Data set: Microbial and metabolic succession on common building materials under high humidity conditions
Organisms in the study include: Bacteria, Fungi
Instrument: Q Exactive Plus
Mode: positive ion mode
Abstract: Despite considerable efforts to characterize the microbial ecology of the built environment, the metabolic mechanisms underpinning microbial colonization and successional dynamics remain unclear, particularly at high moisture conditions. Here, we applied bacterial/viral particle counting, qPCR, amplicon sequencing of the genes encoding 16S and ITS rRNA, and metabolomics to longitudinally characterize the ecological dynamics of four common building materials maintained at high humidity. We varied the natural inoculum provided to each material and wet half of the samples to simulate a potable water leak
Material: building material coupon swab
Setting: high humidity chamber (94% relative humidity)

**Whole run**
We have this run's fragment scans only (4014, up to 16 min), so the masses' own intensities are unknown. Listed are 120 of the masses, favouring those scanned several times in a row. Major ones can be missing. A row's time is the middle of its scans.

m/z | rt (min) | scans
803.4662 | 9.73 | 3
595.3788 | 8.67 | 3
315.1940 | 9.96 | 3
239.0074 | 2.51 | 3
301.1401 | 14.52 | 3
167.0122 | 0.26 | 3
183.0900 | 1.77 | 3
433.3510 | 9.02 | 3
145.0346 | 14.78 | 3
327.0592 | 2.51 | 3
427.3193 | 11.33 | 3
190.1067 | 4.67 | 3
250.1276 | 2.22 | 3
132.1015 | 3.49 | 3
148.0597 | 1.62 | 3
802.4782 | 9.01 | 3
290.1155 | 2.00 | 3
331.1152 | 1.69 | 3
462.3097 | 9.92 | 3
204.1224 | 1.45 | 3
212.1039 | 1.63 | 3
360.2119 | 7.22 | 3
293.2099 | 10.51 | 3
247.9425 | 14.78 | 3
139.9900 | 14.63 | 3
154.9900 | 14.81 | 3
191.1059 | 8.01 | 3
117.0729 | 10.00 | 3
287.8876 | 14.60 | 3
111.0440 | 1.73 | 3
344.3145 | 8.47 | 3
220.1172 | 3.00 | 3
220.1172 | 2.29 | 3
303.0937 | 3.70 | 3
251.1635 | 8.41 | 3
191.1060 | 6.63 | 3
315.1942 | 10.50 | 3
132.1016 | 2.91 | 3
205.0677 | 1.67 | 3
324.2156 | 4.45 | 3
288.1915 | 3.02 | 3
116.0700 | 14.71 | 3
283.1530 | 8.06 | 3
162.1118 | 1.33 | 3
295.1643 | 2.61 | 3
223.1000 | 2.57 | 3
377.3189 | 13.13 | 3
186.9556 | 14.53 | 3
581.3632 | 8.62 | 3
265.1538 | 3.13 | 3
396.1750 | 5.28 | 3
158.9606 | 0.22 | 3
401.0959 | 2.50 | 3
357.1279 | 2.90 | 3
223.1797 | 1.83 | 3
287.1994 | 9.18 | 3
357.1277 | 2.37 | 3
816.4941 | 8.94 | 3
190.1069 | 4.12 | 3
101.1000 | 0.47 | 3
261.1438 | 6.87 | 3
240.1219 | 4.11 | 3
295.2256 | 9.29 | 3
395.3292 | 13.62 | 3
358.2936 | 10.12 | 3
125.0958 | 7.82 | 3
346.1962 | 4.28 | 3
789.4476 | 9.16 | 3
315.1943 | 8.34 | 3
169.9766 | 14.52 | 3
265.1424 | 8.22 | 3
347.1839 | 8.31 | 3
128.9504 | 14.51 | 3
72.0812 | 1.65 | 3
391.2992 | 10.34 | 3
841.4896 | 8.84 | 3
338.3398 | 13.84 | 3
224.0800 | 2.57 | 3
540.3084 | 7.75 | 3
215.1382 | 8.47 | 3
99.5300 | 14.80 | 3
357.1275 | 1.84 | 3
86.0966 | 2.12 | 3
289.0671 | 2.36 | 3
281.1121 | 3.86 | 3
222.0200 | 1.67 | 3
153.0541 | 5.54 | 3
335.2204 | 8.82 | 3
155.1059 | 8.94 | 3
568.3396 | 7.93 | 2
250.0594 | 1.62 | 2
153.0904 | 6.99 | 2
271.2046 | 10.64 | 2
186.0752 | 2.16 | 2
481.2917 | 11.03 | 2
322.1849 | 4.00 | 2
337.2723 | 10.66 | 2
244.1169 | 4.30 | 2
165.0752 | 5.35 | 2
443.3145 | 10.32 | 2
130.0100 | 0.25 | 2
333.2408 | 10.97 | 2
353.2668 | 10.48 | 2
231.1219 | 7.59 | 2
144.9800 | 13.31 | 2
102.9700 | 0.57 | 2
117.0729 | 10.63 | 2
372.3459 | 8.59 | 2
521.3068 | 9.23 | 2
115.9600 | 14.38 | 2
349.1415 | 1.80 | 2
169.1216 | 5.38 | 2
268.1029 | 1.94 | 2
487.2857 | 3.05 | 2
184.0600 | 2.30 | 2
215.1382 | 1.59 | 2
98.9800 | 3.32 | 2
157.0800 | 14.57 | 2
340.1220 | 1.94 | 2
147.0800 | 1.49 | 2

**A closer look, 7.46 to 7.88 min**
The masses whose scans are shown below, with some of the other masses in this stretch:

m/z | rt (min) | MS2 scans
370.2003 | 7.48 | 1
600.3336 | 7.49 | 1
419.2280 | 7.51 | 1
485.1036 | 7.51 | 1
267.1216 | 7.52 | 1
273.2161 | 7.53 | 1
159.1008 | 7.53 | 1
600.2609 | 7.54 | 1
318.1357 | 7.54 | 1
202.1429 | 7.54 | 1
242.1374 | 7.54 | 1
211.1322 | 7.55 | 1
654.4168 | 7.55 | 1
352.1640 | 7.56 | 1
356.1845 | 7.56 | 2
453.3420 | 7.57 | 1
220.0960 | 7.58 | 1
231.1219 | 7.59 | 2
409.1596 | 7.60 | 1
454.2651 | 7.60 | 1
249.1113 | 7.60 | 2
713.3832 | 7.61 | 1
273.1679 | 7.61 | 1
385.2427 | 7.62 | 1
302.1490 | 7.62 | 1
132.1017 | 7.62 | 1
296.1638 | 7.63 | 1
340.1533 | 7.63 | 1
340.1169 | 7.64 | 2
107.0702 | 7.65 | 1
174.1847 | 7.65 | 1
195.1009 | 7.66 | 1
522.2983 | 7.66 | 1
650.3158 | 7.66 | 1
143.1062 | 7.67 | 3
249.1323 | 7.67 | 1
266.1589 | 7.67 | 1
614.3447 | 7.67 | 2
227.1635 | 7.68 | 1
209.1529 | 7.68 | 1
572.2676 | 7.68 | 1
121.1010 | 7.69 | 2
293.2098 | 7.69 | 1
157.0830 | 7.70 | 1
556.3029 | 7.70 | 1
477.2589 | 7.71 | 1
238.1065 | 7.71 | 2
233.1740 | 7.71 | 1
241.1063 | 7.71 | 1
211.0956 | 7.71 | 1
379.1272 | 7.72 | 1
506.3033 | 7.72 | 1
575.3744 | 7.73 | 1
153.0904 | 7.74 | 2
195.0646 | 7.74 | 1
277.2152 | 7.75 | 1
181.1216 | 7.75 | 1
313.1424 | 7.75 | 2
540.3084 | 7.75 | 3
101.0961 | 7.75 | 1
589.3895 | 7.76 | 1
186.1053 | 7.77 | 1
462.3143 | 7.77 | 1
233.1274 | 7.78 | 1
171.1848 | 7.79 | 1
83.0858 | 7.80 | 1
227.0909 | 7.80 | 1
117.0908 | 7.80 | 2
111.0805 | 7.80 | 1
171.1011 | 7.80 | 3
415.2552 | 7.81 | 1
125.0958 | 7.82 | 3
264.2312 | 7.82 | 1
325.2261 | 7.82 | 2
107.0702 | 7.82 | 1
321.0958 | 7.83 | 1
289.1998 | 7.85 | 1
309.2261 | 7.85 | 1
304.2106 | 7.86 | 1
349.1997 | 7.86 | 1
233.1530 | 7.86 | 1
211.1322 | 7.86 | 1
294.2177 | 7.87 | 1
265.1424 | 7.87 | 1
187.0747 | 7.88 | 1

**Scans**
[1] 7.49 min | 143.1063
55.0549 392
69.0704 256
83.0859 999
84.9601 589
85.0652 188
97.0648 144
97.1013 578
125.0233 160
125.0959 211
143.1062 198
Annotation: Ion C8H15O2+, likely [M+H]+ of C8H14O2; structure open. Confidence 0.80.
Annotated peaks: m/z 55.0549 C4H7+ (C4H8O2 lost); m/z 69.0704 C5H9+ (C3H6O2 lost); m/z 83.0859 C6H11+ (C2H4O2 lost); m/z 85.0652 C5H9O+ (C3H6O lost); m/z 97.0648 C6H9O+ (C2H6O lost); m/z 97.1013 C7H13+ (CH2O2 lost); m/z 125.0959 C8H13O+ (H2O lost); m/z 143.1062 C8H15O2+ precursor

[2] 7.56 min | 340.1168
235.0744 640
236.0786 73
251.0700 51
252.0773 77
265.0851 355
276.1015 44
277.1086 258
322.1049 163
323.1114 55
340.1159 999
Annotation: Best ion formula, uncertain: C19H18NO5+. Confidence 0.82.
Annotated peaks: m/z 235.0744 C16H11O2+; m/z 251.0700 C16H11O3+ (C3H7NO2 lost); m/z 252.0773 C16H12O3+•; m/z 265.0851 C17H13O3+ (C2H5NO2 lost); m/z 276.1015 C18H14NO2+ (CH2O2 + H2O lost); m/z 277.1086 C18H15NO2+•; m/z 340.1159 C19H18NO5+ precursor

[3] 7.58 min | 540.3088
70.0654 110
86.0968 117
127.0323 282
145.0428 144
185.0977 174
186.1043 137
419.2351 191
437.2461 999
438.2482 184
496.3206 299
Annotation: Neutral losses: CO2 to 496.3206. Small ions: 86.0968 C5H12N+, 70.0654 C4H8N+. No formula scored well. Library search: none.

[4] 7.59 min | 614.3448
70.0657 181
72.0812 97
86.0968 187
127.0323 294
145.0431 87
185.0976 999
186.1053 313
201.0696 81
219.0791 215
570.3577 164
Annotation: Neutral losses: CO2 to 570.3577. Small ions: 86.0968 C5H12N+, 72.0812 C4H10N+, 70.0657 C4H8N+. No formula scored well. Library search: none.

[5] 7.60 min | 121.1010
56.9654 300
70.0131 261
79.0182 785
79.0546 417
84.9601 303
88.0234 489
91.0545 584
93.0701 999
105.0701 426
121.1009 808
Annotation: Ion formula C9H13+; adduct and structure open. A better scan would help confirm this.

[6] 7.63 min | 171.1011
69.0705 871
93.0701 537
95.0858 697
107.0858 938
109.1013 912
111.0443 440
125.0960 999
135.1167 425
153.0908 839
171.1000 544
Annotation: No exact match. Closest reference: 6-[(2Z)-pent-2-en-1-yl]oxan-2-one, CCC=CCC1CCCC(=O)O1 ([M+H]+ 169.1223), shifted by +1.9793 (+O -CH2). (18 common, 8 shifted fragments) Ion C9H15O3+, neutral C9H14O3. Treat the relationship as a lead only.
Annotated peaks: m/z 69.0705 C5H9+; m/z 93.0701 C7H9+ (C2H6O3 lost); m/z 95.0858 C7H11+ (C2H4O3 lost); m/z 107.0858 C8H11+ (CH2O2 + H2O lost); m/z 109.1013 C8H13+ (CH2O3 lost); m/z 111.0443 C6H7O2+ (C3H8O lost); m/z 125.0960 C8H13O+ (CH2O2 lost); m/z 153.0908 C9H13O2+ (H2O lost); m/z 171.1000 C9H15O3+ precursor

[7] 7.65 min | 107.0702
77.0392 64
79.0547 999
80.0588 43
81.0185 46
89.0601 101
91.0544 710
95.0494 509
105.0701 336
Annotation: Ion formula C4H11O3+; adduct and structure open. A better scan would help confirm this. Much of the strong signal is not assigned to this ion.

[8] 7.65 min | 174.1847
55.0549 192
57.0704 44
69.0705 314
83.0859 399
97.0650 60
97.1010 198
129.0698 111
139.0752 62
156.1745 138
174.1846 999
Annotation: Ion C10H24NO+, likely [M+H]+ of C10H23NO; structure open. Confidence 0.95.
Annotated peaks: m/z 55.0549 C4H7+; m/z 57.0704 C4H9+; m/z 69.0705 C5H9+; m/z 83.0859 C6H11+; m/z 97.1010 C7H13+; m/z 156.1745 C10H22N+ (H2O lost); m/z 174.1846 C10H24NO+ precursor

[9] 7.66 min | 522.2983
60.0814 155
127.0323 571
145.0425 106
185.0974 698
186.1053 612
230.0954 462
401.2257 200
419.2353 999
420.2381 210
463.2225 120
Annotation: Small ions: 60.0814 C3H10N+. No formula scored well. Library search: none.

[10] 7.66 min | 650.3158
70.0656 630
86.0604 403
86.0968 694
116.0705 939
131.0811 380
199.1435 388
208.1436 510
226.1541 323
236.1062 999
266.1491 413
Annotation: Small ions: 131.0811 C5H11N2O2+, 116.0705 C5H10NO2+, 86.0968 C5H12N+, 86.0604 C4H8NO+, 70.0656 C4H8N+. No formula scored well. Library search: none.

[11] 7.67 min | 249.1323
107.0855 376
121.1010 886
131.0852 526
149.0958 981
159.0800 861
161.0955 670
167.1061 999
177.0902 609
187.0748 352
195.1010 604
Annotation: Ion C11H21O6+, likely [M+H]+ of C11H20O6; structure open. Confidence 0.99.
Annotated peaks: m/z 107.0855 C8H11+; m/z 121.1010 C9H13+; m/z 131.0852 C10H11+; m/z 149.0958 C10H13O+; m/z 159.0800 C11H11O+; m/z 167.1061 C10H15O2+; m/z 177.0902 C11H13O2+; m/z 195.1010 C11H15O3+ (3 H2O lost)
Chance of each structure for C11H20O6 [M+H]+: 15% 2,3-dihydroxyundecanedioic acid, O=C(O)CCCCCCCC(O)C(O)C(=O)O; 85% other

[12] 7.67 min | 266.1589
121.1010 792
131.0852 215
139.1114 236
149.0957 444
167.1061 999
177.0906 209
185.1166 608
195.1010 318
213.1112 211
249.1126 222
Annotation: Comes out with scan 11, and together they fit one molecule, C11H20O6, as [M+H]+ there and [M+NH4]+ here. Tentatively 2,3-dihydroxyundecanedioic acid, O=C(O)CCCCCCCC(O)C(O)C(=O)O or a related isomer (C11H20O6, [M+NH4]+). Confidence 0.50.
Annotated peaks: m/z 121.1010 C9H13+; m/z 131.0852 C10H11+; m/z 139.1114 C9H15O+; m/z 149.0957 C10H13O+; m/z 167.1061 C10H15O2+; m/z 177.0906 C11H13O2+; m/z 185.1166 C10H17O3+; m/z 195.1010 C11H15O3+; m/z 213.1112 C11H17O4+ (2 H2O + NH3 lost)
Chance of each structure for C11H20O6 [M+NH4]+: 24% 2,3-dihydroxyundecanedioic acid, O=C(O)CCCCCCCC(O)C(O)C(=O)O; 76% other

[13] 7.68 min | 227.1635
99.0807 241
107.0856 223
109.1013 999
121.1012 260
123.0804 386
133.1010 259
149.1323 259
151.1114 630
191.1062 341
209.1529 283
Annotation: Ion C13H23O3+, likely [M+H]+ of C13H22O3; structure open. Confidence 0.87.
Annotated peaks: m/z 99.0807 C6H11O+; m/z 107.0856 C8H11+; m/z 109.1013 C8H13+; m/z 121.1012 C9H13+; m/z 123.0804 C8H11O+; m/z 133.1010 C10H13+; m/z 149.1323 C11H17+ (C2H6O3 lost); m/z 151.1114 C10H15O+ (C3H8O2 lost); m/z 209.1529 C13H21O2+ (H2O lost)
Chance of each structure for C13H22O3 [M+H]+: 19% 6,6-dimethyl-2,5,10-undecanetrione, CC(=O)CCCC(C)(C)C(=O)CCC(C)=O; 81% other

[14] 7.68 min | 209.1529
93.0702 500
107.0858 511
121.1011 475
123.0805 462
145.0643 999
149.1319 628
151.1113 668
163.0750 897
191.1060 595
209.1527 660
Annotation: Elutes with scan 13, and the two masses fit one molecule, C13H22O3, as [M+H]+ there and [M+H-H2O]+ here. The ion is then C13H21O2+.
Annotated peaks: m/z 93.0702 C7H9+; m/z 107.0858 C8H11+; m/z 121.1011 C9H13+ (C4H8O2 lost); m/z 123.0805 C8H11O+ (C5H10O lost); m/z 149.1319 C11H17+ (C2H4O2 lost); m/z 151.1113 C10H15O+ (C3H6O lost); m/z 209.1527 C13H21O2+ precursor
Chance of each structure for C13H20O2 [M+H]+: 17% CC(=O)C=CC12OC1(C)CCCC2(C)C; 6% hydroxy-beta-ionone, CC(=O)C=CC1=C(C)CC(O)CC1(C)C; 77% other

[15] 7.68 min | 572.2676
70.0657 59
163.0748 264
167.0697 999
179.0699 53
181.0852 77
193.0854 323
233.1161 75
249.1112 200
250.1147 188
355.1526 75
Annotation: Tentatively Ssioriside, COc1cc(CC(CO)C(COC2OCC(O)C(O)C2O)Cc2cc(OC)c(O)c(OC)c2)cc(OC)c1O or a related isomer (C27H38O12, [M+NH4]+). Confidence 0.65. Class: Lignan glycosides.
Annotated peaks: m/z 163.0748 C10H11O2+; m/z 167.0697 C9H11O3+; m/z 179.0699 C10H11O3+; m/z 181.0852 C10H13O3+; m/z 193.0854 C11H13O3+; m/z 233.1161 C14H17O3+; m/z 249.1112 C14H17O4+

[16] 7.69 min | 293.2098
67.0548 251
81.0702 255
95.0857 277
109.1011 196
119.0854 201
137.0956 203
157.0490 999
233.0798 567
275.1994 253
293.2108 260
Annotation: Best ion formula, uncertain: C18H29O3+. Possibly formed in the source. Confidence 0.81.
Annotated peaks: m/z 67.0548 C5H7+; m/z 81.0702 C6H9+; m/z 95.0857 C7H11+; m/z 109.1011 C8H13+; m/z 119.0854 C9H11+; m/z 137.0956 C9H13O+; m/z 275.1994 C18H27O2+ (H2O lost); m/z 293.2108 C18H29O3+ precursor

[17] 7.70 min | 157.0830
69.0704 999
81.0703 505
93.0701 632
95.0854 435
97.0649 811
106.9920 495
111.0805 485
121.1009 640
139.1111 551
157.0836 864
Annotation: Best ion formula, uncertain: C6H14NaO3+. A better scan would help confirm this.

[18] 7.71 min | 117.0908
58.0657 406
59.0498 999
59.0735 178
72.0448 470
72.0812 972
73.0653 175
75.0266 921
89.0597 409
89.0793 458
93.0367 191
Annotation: Best ion formula, uncertain: C6H13O2+. Much of the strong signal is not assigned to this ion.

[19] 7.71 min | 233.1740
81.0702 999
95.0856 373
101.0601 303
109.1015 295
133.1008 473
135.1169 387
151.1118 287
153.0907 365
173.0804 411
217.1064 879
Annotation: Ion C12H25O4+, likely [M+H]+ of C12H24O4; structure open. Confidence 0.91.
Annotated peaks: m/z 81.0702 C6H9+; m/z 95.0856 C7H11+; m/z 101.0601 C5H9O2+; m/z 109.1015 C8H13+; m/z 133.1008 C10H13+; m/z 135.1169 C10H15+; m/z 151.1118 C10H15O+; m/z 153.0907 C9H13O2+

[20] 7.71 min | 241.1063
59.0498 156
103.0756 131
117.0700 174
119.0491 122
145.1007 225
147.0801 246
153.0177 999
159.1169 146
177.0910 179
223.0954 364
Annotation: Ion C12H17O5+, likely [M+H]+ of C12H16O5; structure open. Confidence 0.95.
Annotated peaks: m/z 59.0498 C3H7O+; m/z 103.0756 C5H11O2+; m/z 117.0700 C9H9+; m/z 119.0491 C8H7O+; m/z 145.1007 C11H13+ (CH4O5 lost); m/z 147.0801 C10H11O+ (C2H6O4 lost); m/z 153.0177 C7H5O4+ (C5H12O lost); m/z 177.0910 C11H13O2+ (CH2O2 + H2O lost); m/z 223.0954 C12H15O4+ (H2O lost)

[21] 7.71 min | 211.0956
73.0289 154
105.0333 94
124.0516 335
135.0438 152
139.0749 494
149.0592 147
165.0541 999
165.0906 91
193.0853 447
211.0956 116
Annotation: Tentatively 1-(3,4-dimethoxyphenyl)-3-hydroxypropan-1-one, COc1ccc(C(=O)CCO)cc1OC or a related isomer (C11H14O4, [M+H]+). Confidence 0.50.
Annotated peaks: m/z 73.0289 C3H5O2+; m/z 105.0333 C7H5O+; m/z 124.0516 C7H8O2+•; m/z 135.0438 C8H7O2+ (C3H8O2 lost); m/z 139.0749 C8H11O2+ (C3H4O2 lost); m/z 149.0592 C9H9O2+ (C2H6O2 lost); m/z 165.0541 C9H9O3+ (C2H6O lost); m/z 165.0906 C10H13O2+ (CH2O2 lost); m/z 193.0853 C11H13O3+ (H2O lost); m/z 211.0956 C11H15O4+ precursor
Chance of each structure for C11H14O4 [M+H]+: 41% 1-(3,4-dimethoxyphenyl)-3-hydroxypropan-1-one, COc1ccc(C(=O)CCO)cc1OC; 59% other

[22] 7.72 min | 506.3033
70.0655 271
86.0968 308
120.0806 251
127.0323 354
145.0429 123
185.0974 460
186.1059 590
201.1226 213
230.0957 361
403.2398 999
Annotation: Small ions: 120.0806 C8H10N+, 86.0968 C5H12N+, 70.0655 C4H8N+. Formula candidates: C27H44N3O4S+ 0.11. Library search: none.

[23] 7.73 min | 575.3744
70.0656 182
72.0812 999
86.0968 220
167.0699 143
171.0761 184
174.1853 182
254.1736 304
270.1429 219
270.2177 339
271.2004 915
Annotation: Small ions: 174.1853 C10H24NO+, 171.0761 C7H11N2O3+, 86.0968 C5H12N+, 72.0812 C4H10N+, 70.0656 C4H8N+. Formula candidates: C26H51N6O8+ 0.21. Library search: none.

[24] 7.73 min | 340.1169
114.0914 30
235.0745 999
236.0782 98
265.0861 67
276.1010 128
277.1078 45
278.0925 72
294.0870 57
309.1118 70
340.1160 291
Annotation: Ion formula C19H18NO5+; adduct and structure open. Confidence 0.96.
Annotated peaks: m/z 235.0745 C16H11O2+; m/z 265.0861 C17H13O3+ (C2H5NO2 lost); m/z 276.1010 C18H14NO2+ (CH2O2 + H2O lost); m/z 340.1160 C19H18NO5+ precursor

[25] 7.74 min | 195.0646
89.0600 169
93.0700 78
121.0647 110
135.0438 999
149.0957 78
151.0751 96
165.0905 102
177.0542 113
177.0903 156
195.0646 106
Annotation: Ion C10H11O4+, likely [M+H]+ of C10H10O4; structure open. Confidence 0.90.
Annotated peaks: m/z 93.0700 C7H9+; m/z 121.0647 C8H9O+ (C2H2O3 lost); m/z 135.0438 C8H7O2+ (C2H4O2 lost); m/z 151.0751 C9H11O2+ (CO2 lost); m/z 177.0542 C10H9O3+ (H2O lost); m/z 195.0646 C10H11O4+ precursor
Chance of each structure for C10H10O4 [M+H]+: 7% CC(=O)Oc1c(C)cccc1C(=O)O; 4% Piperonyl acetate, CC(=O)OCc1ccc2c(c1)OCO2; 89% other

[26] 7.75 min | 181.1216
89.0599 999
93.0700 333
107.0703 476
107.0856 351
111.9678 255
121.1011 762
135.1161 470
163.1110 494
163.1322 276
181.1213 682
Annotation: Ion formula C11H17O2+; adduct and structure open. Confidence 1.00.
Annotated peaks: m/z 93.0700 C7H9+ (C4H8O2 lost); m/z 107.0856 C8H11+ (C3H6O2 lost); m/z 121.1011 C9H13+ (C2H4O2 lost); m/z 135.1161 C10H15+ (CH2O2 lost); m/z 163.1110 C11H15O+ (H2O lost); m/z 181.1213 C11H17O2+ precursor

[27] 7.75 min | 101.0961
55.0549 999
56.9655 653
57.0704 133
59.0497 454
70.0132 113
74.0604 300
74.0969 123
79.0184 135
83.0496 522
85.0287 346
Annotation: Best ion formula, uncertain: C6H13O+. A better scan would help confirm this.

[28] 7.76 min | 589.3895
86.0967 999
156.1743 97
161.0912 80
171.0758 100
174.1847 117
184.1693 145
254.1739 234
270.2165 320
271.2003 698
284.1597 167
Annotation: Ion C27H53N6O8+, likely [M+H]+ of C27H52N6O8; structure open. Confidence 0.90.
Annotated peaks: m/z 86.0967 C5H12N+; m/z 156.1743 C10H22N+; m/z 161.0912 C6H13N2O3+; m/z 171.0758 C7H11N2O3+; m/z 174.1847 C10H24NO+; m/z 184.1693 C11H22NO+; m/z 254.1739 C14H24NO3+; m/z 270.2165 C14H28N3O2+; m/z 271.2003 C14H27N2O3+; m/z 284.1597 C13H22N3O4+

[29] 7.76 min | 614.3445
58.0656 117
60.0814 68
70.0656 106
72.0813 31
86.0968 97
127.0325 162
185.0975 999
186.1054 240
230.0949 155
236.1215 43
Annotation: Small ions: 86.0968 C5H12N+, 70.0656 C4H8N+, 60.0814 C3H10N+, 58.0656 C3H8N+. No formula scored well. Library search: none.

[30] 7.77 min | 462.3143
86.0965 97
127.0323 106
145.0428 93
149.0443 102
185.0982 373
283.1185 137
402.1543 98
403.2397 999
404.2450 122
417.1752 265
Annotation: Small ions: 149.0443 C5H9O5+, 86.0965 C5H12N+. No formula scored well. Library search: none.

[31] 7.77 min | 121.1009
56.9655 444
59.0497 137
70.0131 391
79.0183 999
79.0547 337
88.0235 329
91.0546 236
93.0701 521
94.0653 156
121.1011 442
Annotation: Ion formula C9H13+; adduct and structure open. A better scan would help confirm this. Much of the strong signal is not assigned to this ion.

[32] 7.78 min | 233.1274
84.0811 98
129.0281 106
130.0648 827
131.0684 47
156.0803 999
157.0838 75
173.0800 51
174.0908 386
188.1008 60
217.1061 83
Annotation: Tentatively N-acetyl-l-tryptophanol, CC(=O)NC(CO)Cc1c[nH]c2ccccc12 (C13H16N2O2, [M+H]+). Confidence 0.60.
Annotated peaks: m/z 84.0811 C5H10N+; m/z 130.0648 C9H8N+; m/z 156.0803 C11H10N+ (C2H7NO2 lost); m/z 174.0908 C11H12NO+ (C2H5NO lost)
Chance of each structure for C13H16N2O2 [M+H]+: 60% N-acetyl-l-tryptophanol, CC(=O)NC(CO)Cc1c[nH]c2ccccc12; 40% other

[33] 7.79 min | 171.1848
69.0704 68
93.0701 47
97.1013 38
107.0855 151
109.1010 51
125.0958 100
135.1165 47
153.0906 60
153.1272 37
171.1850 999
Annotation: Best ion formula, uncertain: C10H23N2+.

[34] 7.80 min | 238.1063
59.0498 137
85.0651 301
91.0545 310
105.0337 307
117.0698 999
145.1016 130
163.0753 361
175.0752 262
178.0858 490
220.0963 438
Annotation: Ion formula C12H16NO4+; adduct and structure open. Confidence 1.00.
Annotated peaks: m/z 59.0498 C3H7O+; m/z 85.0651 C5H9O+; m/z 91.0545 C7H7+; m/z 105.0337 C7H5O+; m/z 117.0698 C9H9+; m/z 145.1016 C11H13+ (CH3NO4 lost); m/z 163.0753 C10H11O2+ (C2H5NO2 lost); m/z 175.0752 C11H11O2+ (CH5NO2 lost); m/z 178.0858 C10H12NO2+ (C2H4O2 lost); m/z 220.0963 C12H14NO3+ (H2O lost)

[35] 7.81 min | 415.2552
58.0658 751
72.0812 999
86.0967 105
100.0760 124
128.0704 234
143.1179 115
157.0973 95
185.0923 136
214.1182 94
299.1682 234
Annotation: Best ion formula, uncertain: C20H31N8O2+. Confidence 0.58.
Annotated peaks: m/z 58.0658 C3H8N+; m/z 72.0812 C4H10N+; m/z 86.0967 C5H12N+; m/z 100.0760 C5H10NO+; m/z 128.0704 C6H10NO2+; m/z 143.1179 C7H15N2O+; m/z 157.0973 C7H13N2O2+
Chance of each structure for C20H30N8O2 [M+H]+: 11% CCCCCNc1nc(N)c2[nH]c(=O)n(Cc3ccc(OCCN(C)C)nc3)c2n1 (in silico); 4% CCCCN(C)c1nc(N)c2[nH]c(=O)n(Cc3ccc(OCCN(C)C)nc3)c2n1 (in silico); 85% other

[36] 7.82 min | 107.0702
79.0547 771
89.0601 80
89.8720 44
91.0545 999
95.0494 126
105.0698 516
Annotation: Ion formula C4H11O3+; adduct and structure open. A better scan would help confirm this. Much of the strong signal is not assigned to this ion.

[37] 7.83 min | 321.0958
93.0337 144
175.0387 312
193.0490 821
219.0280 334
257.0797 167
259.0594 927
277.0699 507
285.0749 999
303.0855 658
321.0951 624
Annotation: Ion C16H17O7+, likely [M+H]+ of C16H16O7; structure open. Confidence 0.98.
Annotated peaks: m/z 93.0337 C6H5O+; m/z 175.0387 C10H7O3+; m/z 193.0490 C10H9O4+; m/z 219.0280 C11H7O5+; m/z 257.0797 C15H13O4+ (CH2O2 + H2O lost); m/z 259.0594 C14H11O5+ (C2H6O2 lost); m/z 277.0699 C14H13O6+ (C2H4O lost); m/z 285.0749 C16H13O5+ (2 H2O lost); m/z 303.0855 C16H15O6+ (H2O lost); m/z 321.0951 C16H17O7+ precursor

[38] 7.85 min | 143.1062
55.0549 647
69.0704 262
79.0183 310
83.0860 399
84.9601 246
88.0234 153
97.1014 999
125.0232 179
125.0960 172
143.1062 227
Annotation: Ion C8H15O2+, likely [M+H]+ of C8H14O2; structure open. Confidence 0.82.
Annotated peaks: m/z 55.0549 C4H7+ (C4H8O2 lost); m/z 69.0704 C5H9+ (C3H6O2 lost); m/z 83.0860 C6H11+ (C2H4O2 lost); m/z 97.1014 C7H13+ (CH2O2 lost); m/z 125.0960 C8H13O+ (H2O lost); m/z 143.1062 C8H15O2+ precursor

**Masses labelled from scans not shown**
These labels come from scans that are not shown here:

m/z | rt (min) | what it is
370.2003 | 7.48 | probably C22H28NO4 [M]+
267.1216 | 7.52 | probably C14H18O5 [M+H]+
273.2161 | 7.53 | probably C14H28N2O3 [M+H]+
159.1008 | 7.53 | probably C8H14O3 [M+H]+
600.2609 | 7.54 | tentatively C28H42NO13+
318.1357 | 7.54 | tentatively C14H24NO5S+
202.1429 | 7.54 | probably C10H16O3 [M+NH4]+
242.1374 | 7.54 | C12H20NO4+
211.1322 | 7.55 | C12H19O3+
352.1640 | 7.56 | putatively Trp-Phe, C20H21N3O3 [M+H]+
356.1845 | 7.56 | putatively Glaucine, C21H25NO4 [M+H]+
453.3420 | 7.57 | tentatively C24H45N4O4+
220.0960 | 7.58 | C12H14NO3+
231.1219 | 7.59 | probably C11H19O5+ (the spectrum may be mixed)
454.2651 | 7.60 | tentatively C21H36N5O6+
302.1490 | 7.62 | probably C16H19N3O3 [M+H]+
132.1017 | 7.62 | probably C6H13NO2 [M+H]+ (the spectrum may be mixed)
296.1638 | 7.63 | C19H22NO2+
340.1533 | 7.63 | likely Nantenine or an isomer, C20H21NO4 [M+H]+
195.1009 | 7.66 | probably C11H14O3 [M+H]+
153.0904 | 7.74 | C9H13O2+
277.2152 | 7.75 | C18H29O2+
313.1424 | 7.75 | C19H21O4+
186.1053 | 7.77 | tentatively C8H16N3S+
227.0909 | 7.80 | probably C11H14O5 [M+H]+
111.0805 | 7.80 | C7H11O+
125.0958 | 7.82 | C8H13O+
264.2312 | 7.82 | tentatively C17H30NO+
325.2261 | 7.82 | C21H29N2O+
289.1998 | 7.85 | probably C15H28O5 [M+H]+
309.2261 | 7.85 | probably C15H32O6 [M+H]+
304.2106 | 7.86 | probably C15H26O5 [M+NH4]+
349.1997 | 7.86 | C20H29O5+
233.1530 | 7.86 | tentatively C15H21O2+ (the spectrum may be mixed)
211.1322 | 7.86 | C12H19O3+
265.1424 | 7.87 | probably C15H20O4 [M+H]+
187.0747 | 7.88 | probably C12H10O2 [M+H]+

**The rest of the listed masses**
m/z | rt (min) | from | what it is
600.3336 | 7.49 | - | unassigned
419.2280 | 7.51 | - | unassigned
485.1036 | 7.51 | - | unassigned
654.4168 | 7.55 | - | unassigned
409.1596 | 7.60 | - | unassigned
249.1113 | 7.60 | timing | probably [M+H-H2O]+ of the molecule that gives 267.1216 (C14H18O5)
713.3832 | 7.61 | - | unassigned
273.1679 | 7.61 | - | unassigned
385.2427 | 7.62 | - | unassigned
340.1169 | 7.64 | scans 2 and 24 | tentatively C19H18NO5+
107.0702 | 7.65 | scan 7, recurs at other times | probably C4H11O3+ (the spectrum may be mixed) (perhaps background, or a peak's tail)
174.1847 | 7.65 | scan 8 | probably C10H23NO [M+H]+
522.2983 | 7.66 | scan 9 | unassigned
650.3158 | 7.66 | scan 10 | unassigned
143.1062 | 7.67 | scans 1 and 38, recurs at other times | probably C8H14O2 [M+H]+ (perhaps background, or a peak's tail)
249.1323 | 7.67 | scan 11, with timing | probably [M+H]+ of the molecule that gives 266.1589 (tentatively 2,3-dihydroxyundecanedioic acid or an isomer)
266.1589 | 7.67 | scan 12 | tentatively 2,3-dihydroxyundecanedioic acid or an isomer, C11H20O6 [M+NH4]+
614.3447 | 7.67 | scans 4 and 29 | unassigned
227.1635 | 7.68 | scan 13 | probably C13H22O3 [M+H]+
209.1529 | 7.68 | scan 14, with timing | probably [M+H-H2O]+ of the molecule that gives 227.1635 (C13H22O3)
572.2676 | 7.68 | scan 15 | tentatively Ssioriside or an isomer, C27H38O12 [M+NH4]+
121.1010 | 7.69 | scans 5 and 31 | probably C9H13+
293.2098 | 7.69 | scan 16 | tentatively C18H29O3+
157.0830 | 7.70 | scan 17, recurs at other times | tentatively C6H14NaO3+ (perhaps background, or a peak's tail)
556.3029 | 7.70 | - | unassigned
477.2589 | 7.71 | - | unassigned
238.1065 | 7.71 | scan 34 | C12H16NO4+
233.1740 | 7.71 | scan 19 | probably C12H24O4 [M+H]+
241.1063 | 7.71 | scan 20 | probably C12H16O5 [M+H]+
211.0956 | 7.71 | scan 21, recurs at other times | tentatively 1-(3,4-dimethoxyphenyl)-3-hydroxypropan-1-one or an isomer, C11H14O4 [M+H]+ (perhaps background, or a peak's tail)
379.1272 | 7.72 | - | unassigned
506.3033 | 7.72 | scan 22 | unassigned
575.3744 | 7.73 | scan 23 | unassigned
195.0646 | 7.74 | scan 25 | probably C10H10O4 [M+H]+
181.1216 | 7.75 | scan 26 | C11H17O2+
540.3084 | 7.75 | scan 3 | unassigned
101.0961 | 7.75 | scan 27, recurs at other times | tentatively C6H13O+ (perhaps background, or a peak's tail)
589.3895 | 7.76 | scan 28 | probably C27H52N6O8 [M+H]+
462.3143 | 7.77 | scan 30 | unassigned
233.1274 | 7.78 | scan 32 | tentatively N-acetyl-l-tryptophanol, C13H16N2O2 [M+H]+
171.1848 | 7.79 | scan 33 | tentatively C10H23N2+
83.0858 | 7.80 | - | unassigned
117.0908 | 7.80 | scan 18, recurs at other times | tentatively C6H13O2+ (the spectrum may be mixed) (perhaps background, or a peak's tail)
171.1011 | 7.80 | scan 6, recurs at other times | probably C9H14O3 [M+H]+ (perhaps background, or a peak's tail)
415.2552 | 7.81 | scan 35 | tentatively C20H31N8O2+
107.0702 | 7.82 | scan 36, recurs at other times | probably C4H11O3+ (the spectrum may be mixed) (perhaps background, or a peak's tail)
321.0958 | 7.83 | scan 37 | probably C16H16O7 [M+H]+
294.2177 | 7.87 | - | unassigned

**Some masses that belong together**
- At 7.52 min, 2 masses probably come from one molecule, C14H18O5: 267.1216 [M+H]+ and 249.1113 [M+H-H2O]+.
- At 7.67 min, 2 masses probably come from one molecule, tentatively 2,3-dihydroxyundecanedioic acid or an isomer (C11H20O6): 266.1589 [M+NH4]+ and 249.1323 [M+H]+.
- At 7.68 min, 2 masses probably come from one molecule, C13H22O3: 227.1635 [M+H]+ and 209.1529 [M+H-H2O]+.